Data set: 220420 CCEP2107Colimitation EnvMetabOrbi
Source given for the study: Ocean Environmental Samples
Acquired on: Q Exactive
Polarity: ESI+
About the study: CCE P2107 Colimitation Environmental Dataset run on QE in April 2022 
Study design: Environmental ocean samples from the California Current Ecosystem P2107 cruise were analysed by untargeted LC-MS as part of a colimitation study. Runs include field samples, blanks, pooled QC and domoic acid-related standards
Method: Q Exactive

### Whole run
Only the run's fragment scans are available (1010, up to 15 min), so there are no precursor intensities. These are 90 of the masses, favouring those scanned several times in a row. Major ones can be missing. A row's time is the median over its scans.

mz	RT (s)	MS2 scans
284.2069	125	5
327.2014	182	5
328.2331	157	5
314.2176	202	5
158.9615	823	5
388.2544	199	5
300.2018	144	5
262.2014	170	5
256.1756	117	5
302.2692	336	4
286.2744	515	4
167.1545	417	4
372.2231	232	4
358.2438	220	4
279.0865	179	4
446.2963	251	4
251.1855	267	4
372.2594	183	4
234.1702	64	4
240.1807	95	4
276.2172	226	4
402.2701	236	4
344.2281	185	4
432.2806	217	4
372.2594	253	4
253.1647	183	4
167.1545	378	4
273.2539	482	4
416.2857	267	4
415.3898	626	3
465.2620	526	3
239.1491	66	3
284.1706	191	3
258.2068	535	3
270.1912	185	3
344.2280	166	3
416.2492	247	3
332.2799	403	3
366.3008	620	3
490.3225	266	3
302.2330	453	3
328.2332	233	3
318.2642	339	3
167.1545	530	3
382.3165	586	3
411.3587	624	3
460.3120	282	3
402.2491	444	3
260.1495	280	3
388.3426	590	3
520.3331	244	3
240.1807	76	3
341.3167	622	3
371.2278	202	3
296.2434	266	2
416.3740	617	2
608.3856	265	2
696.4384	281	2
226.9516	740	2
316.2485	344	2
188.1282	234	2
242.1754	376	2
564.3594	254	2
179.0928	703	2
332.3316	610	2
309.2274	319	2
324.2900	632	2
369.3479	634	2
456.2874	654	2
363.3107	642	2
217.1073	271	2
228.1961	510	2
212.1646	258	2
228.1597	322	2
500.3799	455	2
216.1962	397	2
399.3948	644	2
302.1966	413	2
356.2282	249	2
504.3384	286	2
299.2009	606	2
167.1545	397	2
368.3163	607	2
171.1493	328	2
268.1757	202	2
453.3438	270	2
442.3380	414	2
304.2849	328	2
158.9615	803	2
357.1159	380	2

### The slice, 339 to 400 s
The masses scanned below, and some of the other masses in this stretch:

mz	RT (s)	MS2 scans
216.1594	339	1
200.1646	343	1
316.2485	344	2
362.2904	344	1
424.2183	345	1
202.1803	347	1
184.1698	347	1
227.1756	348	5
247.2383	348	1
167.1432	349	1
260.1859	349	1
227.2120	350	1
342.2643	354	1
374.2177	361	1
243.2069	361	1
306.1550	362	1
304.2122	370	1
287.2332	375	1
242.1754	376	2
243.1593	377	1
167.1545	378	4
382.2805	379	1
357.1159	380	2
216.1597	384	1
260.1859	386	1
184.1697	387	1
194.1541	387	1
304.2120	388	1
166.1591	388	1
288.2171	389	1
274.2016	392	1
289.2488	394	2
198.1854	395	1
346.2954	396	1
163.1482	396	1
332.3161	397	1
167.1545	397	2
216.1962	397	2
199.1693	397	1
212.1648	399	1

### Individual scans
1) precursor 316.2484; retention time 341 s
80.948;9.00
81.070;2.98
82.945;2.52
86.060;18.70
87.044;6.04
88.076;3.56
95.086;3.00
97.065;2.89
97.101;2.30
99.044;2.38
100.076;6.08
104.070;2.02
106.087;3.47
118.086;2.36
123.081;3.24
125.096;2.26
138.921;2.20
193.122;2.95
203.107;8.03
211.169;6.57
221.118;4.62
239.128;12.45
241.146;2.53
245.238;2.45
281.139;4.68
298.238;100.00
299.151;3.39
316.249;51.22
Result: The ion is C17H34NO4+.
Fragment ions: 316.249: precursor; 298.238: C17H32NO3+ (H2O lost); 211.169: C13H23O2+; 100.076: C5H10NO+; 87.044: C4H7O2+; 86.060: C4H8NO+

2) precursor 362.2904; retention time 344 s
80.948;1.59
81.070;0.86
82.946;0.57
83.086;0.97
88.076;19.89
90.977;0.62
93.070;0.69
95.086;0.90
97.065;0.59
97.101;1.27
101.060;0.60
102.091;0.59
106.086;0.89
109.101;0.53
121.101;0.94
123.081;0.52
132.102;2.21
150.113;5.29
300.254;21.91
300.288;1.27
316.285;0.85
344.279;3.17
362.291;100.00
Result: The ion is C19H40NO5+.
Fragment ions: 362.291: precursor; 344.279: C19H38NO4+ (H2O lost); 300.254: C17H34NO3+ (C2H6O2 lost); 150.113: C6H16NO3+; 132.102: C6H14NO2+; 121.101: C9H13+; 106.086: C4H12NO2+; 97.101: C7H13+; 95.086: C7H11+; 88.076: C4H10NO+; 83.086: C6H11+

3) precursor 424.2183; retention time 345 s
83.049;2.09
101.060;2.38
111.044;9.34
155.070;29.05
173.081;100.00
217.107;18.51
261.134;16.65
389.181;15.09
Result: Ion C18H34NO10+, likely [M+NH4]+ of C18H30O10; structure open. Likely class: Carboxylic acids and derivatives.
Fragment ions: 389.181: C18H29O9+ (H2O + NH3 lost); 261.134: C12H21O6+; 217.107: C10H17O5+; 173.081: C8H13O4+; 155.070: C8H11O3+; 111.044: C6H7O2+
Structure candidates for C18H30O10 [M+NH4]+, most likely first: O=C(O)CCCCC(=O)OCCOCCOCCOC(=O)CCCCC(=O)O: 30%; O=C(CCCCC(=O)OCCOC(=O)CCCCC(=O)OCCO)OCCO: 5%; O=C(O)CCCCC(=O)OCCOCCOC(=O)CCCCC(=O)OCCO (in silico): 3%; not listed: 62%

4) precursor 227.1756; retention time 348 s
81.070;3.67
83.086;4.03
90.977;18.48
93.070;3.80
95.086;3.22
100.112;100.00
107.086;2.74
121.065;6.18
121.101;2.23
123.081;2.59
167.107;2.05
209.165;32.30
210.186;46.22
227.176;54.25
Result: Tentatively 1,8-diazacyclotetradecane-2,7-dione, O=C1CCCCC(=O)NCCCCCCN1 (C12H22N2O2, [M+H]+).
Fragment ions: 227.176: precursor; 209.165: C12H21N2O+ (H2O lost); 121.065: C8H9O+; 100.112: C6H14N+; 83.086: C6H11+
Structure candidates for C12H22N2O2 [M+H]+, most likely first: 1,8-diazacyclotetradecane-2,7-dione, O=C1CCCCC(=O)NCCCCCCN1: 61%; not listed: 39%

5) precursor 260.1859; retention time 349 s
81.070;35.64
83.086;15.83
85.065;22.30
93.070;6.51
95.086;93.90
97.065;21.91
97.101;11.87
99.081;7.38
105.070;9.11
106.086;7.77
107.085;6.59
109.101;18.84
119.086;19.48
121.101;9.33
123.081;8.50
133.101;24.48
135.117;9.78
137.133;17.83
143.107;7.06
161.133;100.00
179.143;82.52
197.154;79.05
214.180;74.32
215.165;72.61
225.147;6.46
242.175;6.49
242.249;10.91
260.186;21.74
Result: The ion is C13H26NO4+.
Fragment ions: 260.186: precursor; 242.175: C13H24NO3+ (H2O lost); 215.165: C12H23O3+ (CH3NO lost); 214.180: C12H24NO2+ (CH2O2 lost); 197.154: C12H21O2+ (CH5NO2 lost); 179.143: C12H19O+; 161.133: C12H17+; 143.107: C8H15O2+; 137.133: C10H17+; 135.117: C10H15+; 133.101: C10H13+; 123.081: C8H11O+; 121.101: C9H13+; 119.086: C9H11+; 109.101: C8H13+; 107.085: C8H11+; 105.070: C8H9+; 99.081: C6H11O+; 97.101: C7H13+; 97.065: C6H9O+; 95.086: C7H11+; 93.070: C7H9+; 85.065: C5H9O+; 83.086: C6H11+; 81.070: C6H9+

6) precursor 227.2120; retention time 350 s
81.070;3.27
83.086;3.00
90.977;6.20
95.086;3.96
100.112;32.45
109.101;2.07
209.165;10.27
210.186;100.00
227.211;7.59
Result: Ion C13H27N2O+, likely [M+H]+ of C13H26N2O; structure open.
Fragment ions: 227.211: precursor; 210.186: C13H24NO+ (NH3 lost); 100.112: C6H14N+

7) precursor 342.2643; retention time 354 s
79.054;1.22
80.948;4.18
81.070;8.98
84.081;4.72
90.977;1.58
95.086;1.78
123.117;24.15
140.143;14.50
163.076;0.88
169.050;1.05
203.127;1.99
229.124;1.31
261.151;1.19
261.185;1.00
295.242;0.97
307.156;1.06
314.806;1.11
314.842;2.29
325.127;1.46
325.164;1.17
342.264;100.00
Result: The ion is C19H36NO4+. Likely class: Fatty Acyls.
Fragment ions: 342.264: precursor; 261.185: C17H25O2+; 203.127: C10H19O4+; 169.050: C8H9O4+; 140.143: C9H18N+; 123.117: C9H15+; 95.086: C7H11+; 84.081: C5H10N+; 81.070: C6H9+; 79.054: C6H7+

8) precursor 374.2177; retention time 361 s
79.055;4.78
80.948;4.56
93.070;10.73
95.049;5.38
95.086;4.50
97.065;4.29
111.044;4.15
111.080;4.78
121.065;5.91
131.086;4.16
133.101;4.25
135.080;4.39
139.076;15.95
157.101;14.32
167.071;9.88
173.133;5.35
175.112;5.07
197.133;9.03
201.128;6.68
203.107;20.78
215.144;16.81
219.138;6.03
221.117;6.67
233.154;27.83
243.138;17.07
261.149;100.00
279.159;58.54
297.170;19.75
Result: Ion C18H32NO7+, likely [M+NH4]+ of C18H28O7; structure open.
Fragment ions: 297.170: C16H25O5+ (C2H7NO2 lost); 279.159: C16H23O4+; 261.149: C16H21O3+; 243.138: C16H19O2+; 233.154: C15H21O2+; 215.144: C15H19O+; 203.107: C13H15O2+; 201.128: C14H17O+; 197.133: C15H17+; 175.112: C12H15O+; 173.133: C13H17+; 167.071: C9H11O3+; 157.101: C12H13+; 139.076: C8H11O2+; 135.080: C9H11O+; 133.101: C10H13+; 131.086: C10H11+; 121.065: C8H9O+; 111.080: C7H11O+; 111.044: C6H7O2+; 97.065: C6H9O+; 95.086: C7H11+; 95.049: C6H7O+; 93.070: C7H9+; 79.055: C6H7+

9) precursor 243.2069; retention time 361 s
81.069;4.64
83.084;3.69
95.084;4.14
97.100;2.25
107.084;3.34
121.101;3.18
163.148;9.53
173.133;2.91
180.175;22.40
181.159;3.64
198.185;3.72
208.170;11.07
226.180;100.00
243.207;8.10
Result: Ion C13H27N2O2+, likely [M+H]+ of C13H26N2O2; structure open. Likely class: Fatty Acyls.
Fragment ions: 243.207: precursor; 226.180: C13H24NO2+ (NH3 lost); 208.170: C13H22NO+ (H2O + NH3 lost); 180.175: C12H22N+ (CH5NO2 lost); 163.148: C12H19+
Structure candidates for C13H26N2O2 [M+H]+, most likely first: tridecanediamide, NC(=O)CCCCCCCCCCCC(N)=O: 39%; not listed: 61%

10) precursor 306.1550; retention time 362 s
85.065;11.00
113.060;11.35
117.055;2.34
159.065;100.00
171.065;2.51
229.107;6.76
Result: The ion is C13H24NO7+. Likely class: Glycerolipids.
Fragment ions: 229.107: C11H17O5+ (C2H7NO2 lost); 159.065: C7H11O4+; 113.060: C6H9O2+; 85.065: C5H9O+

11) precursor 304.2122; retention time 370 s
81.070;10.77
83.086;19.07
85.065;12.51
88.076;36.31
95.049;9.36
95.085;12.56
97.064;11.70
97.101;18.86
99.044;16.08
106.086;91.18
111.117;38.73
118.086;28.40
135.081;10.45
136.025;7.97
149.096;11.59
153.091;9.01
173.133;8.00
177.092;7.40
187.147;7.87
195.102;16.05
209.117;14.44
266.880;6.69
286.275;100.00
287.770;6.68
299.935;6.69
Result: Ion formula probably C15H30NO5+.
Fragment ions: 209.117: C12H17O3+; 187.147: C14H19+; 173.133: C13H17+; 153.091: C9H13O2+; 149.096: C10H13O+; 135.081: C9H11O+; 111.117: C8H15+; 99.044: C5H7O2+; 97.101: C7H13+; 97.064: C6H9O+; 95.085: C7H11+; 95.049: C6H7O+; 85.065: C5H9O+; 83.086: C6H11+; 81.070: C6H9+

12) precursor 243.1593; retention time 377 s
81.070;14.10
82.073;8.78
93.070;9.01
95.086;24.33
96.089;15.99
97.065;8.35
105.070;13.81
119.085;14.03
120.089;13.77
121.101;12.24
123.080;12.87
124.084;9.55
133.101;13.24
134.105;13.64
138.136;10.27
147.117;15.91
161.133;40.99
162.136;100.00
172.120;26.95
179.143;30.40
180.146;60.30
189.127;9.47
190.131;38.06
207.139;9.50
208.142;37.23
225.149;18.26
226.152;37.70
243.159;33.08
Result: The ion is C13H23O4+. Much of the strong signal is not assigned to this ion.

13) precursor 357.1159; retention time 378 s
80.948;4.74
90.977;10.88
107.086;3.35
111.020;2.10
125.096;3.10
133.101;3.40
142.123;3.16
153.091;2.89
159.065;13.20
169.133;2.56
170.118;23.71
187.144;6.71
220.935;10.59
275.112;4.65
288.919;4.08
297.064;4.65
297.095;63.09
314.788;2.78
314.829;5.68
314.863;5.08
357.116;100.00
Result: Neutral losses: C2H4O2 to 297.095. Small ions: 170.118 C9H16NO2+, 142.123 C8H16NO+, 133.101 C10H13+, 107.086 C8H11+. Formula: undetermined. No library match.

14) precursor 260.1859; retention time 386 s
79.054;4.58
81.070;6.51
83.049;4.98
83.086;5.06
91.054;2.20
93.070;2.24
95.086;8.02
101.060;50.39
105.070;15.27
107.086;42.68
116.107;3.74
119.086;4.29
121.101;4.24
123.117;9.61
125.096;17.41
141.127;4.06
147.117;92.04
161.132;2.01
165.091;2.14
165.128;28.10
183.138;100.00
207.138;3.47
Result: The ion is C13H26NO4+.
Fragment ions: 183.138: C11H19O2+ (C2H7NO2 lost); 165.128: C11H17O+; 147.117: C11H15+; 141.127: C9H17O+; 125.096: C8H13O+; 123.117: C9H15+; 121.101: C9H13+; 119.086: C9H11+; 107.086: C8H11+; 105.070: C8H9+; 101.060: C5H9O2+; 95.086: C7H11+; 83.086: C6H11+; 83.049: C5H7O+; 81.070: C6H9+; 79.054: C6H7+

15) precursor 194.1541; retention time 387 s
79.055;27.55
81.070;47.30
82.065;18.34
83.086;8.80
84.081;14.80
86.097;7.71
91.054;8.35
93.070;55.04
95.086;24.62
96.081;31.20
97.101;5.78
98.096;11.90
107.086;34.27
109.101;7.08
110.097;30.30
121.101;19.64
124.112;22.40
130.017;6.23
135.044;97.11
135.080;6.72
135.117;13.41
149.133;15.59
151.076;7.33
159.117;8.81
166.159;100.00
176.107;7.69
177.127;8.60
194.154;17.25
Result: The ion is C12H20NO+.
Fragment ions: 194.154: precursor; 177.127: C12H17O+ (NH3 lost); 166.159: C11H20N+ (CO lost); 159.117: C12H15+ (H2O + NH3 lost); 149.133: C11H17+ (CH3NO lost); 135.117: C10H15+ (C2H5NO lost); 135.080: C9H11O+ (C3H9N lost); 124.112: C8H14N+ (C4H6O lost); 121.101: C9H13+ (C3H7NO lost); 110.097: C7H12N+ (C5H8O lost); 109.101: C8H13+ (C4H7NO lost); 107.086: C8H11+ (C4H9NO lost); 98.096: C6H12N+ (C6H8O lost); 97.101: C7H13+ (C5H7NO lost); 96.081: C6H10N+ (C6H10O lost); 95.086: C7H11+ (C5H9NO lost); 93.070: C7H9+; 91.054: C7H7+; 86.097: C5H12N+; 84.081: C5H10N+; 83.086: C6H11+; 82.065: C5H8N+; 81.070: C6H9+; 79.055: C6H7+

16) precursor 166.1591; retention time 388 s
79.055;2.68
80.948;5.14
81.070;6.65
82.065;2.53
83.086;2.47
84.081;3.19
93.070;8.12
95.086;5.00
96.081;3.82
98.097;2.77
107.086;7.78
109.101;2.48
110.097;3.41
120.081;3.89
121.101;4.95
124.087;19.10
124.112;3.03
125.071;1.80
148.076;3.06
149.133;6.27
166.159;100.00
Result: The ion is C11H20N+.
Fragment ions: 166.159: precursor; 149.133: C11H17+ (NH3 lost); 124.112: C8H14N+ (C3H6 lost); 121.101: C9H13+ (C2H7N lost); 110.097: C7H12N+ (C4H8 lost); 109.101: C8H13+ (C3H7N lost); 107.086: C8H11+ (C3H9N lost); 98.097: C6H12N+ (C5H8 lost); 96.081: C6H10N+ (C5H10 lost); 95.086: C7H11+ (C4H9N lost); 93.070: C7H9+ (C4H11N lost); 84.081: C5H10N+ (C6H10 lost); 83.086: C6H11+ (C5H9N lost); 82.065: C5H8N+ (C6H12 lost); 81.070: C6H9+ (C5H11N lost); 79.055: C6H7+ (C5H13N lost)

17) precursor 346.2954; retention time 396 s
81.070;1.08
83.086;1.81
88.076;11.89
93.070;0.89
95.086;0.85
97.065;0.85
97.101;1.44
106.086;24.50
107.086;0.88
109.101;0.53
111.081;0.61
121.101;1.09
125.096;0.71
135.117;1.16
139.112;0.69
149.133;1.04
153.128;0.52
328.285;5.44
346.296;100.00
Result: The ion is C19H40NO4+. Likely class: Fatty Acyls.
Fragment ions: 346.296: precursor; 328.285: C19H38NO3+ (H2O lost); 149.133: C11H17+; 135.117: C10H15+; 121.101: C9H13+; 106.086: C4H12NO2+; 97.101: C7H13+; 88.076: C4H10NO+; 83.086: C6H11+; 81.070: C6H9+

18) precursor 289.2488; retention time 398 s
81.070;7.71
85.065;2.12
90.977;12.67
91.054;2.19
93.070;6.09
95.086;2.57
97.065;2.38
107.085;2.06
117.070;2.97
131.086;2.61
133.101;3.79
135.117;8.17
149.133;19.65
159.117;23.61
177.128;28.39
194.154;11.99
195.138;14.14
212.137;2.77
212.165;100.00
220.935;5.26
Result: Small ions: 81.070 C6H9+. Candidate ion formulas, none certain: C15H33N2O3+, score 0.17. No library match.

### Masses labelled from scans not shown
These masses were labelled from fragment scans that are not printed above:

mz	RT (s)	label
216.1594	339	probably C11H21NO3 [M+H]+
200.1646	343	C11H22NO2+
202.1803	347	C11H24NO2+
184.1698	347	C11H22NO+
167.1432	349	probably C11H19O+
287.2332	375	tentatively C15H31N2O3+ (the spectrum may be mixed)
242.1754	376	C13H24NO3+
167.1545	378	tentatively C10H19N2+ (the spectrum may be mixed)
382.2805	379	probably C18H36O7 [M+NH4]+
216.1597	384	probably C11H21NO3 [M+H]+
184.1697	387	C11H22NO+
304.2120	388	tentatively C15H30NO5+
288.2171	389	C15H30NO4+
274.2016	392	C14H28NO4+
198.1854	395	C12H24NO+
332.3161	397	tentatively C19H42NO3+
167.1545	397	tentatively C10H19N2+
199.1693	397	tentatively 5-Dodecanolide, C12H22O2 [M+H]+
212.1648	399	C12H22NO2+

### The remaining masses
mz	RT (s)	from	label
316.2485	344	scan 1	C17H34NO4+
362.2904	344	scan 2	C19H40NO5+
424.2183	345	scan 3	probably C18H30O10 [M+NH4]+
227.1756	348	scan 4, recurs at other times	tentatively 1,8-diazacyclotetradecane-2,7-dione, C12H22N2O2 [M+H]+, usually a lab contaminant (perhaps background, or a peak's tail)
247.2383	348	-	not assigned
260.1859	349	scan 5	C13H26NO4+
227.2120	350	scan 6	probably C13H26N2O [M+H]+
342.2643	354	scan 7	C19H36NO4+
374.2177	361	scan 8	probably C18H28O7 [M+NH4]+
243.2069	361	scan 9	probably C13H26N2O2 [M+H]+
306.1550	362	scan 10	C13H24NO7+
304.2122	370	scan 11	tentatively C15H30NO5+
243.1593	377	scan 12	probably C13H23O4+ (the spectrum may be mixed)
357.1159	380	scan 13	not assigned
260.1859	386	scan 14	C13H26NO4+
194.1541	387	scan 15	C12H20NO+
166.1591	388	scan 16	C11H20N+
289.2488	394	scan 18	not assigned
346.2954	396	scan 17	C19H40NO4+
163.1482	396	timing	probably [M+H-2H2O]+ of the molecule that gives 199.1693 (tentatively 5-Dodecanolide)
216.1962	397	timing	probably [M+NH4]+ of the molecule that gives 199.1693 (tentatively 5-Dodecanolide)

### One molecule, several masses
- At 397 s, 3 masses probably come from one molecule, tentatively 5-Dodecanolide (C12H22O2): 199.1693 [M+H]+, 216.1962 [M+NH4]+ and 163.1482 [M+H-2H2O]+.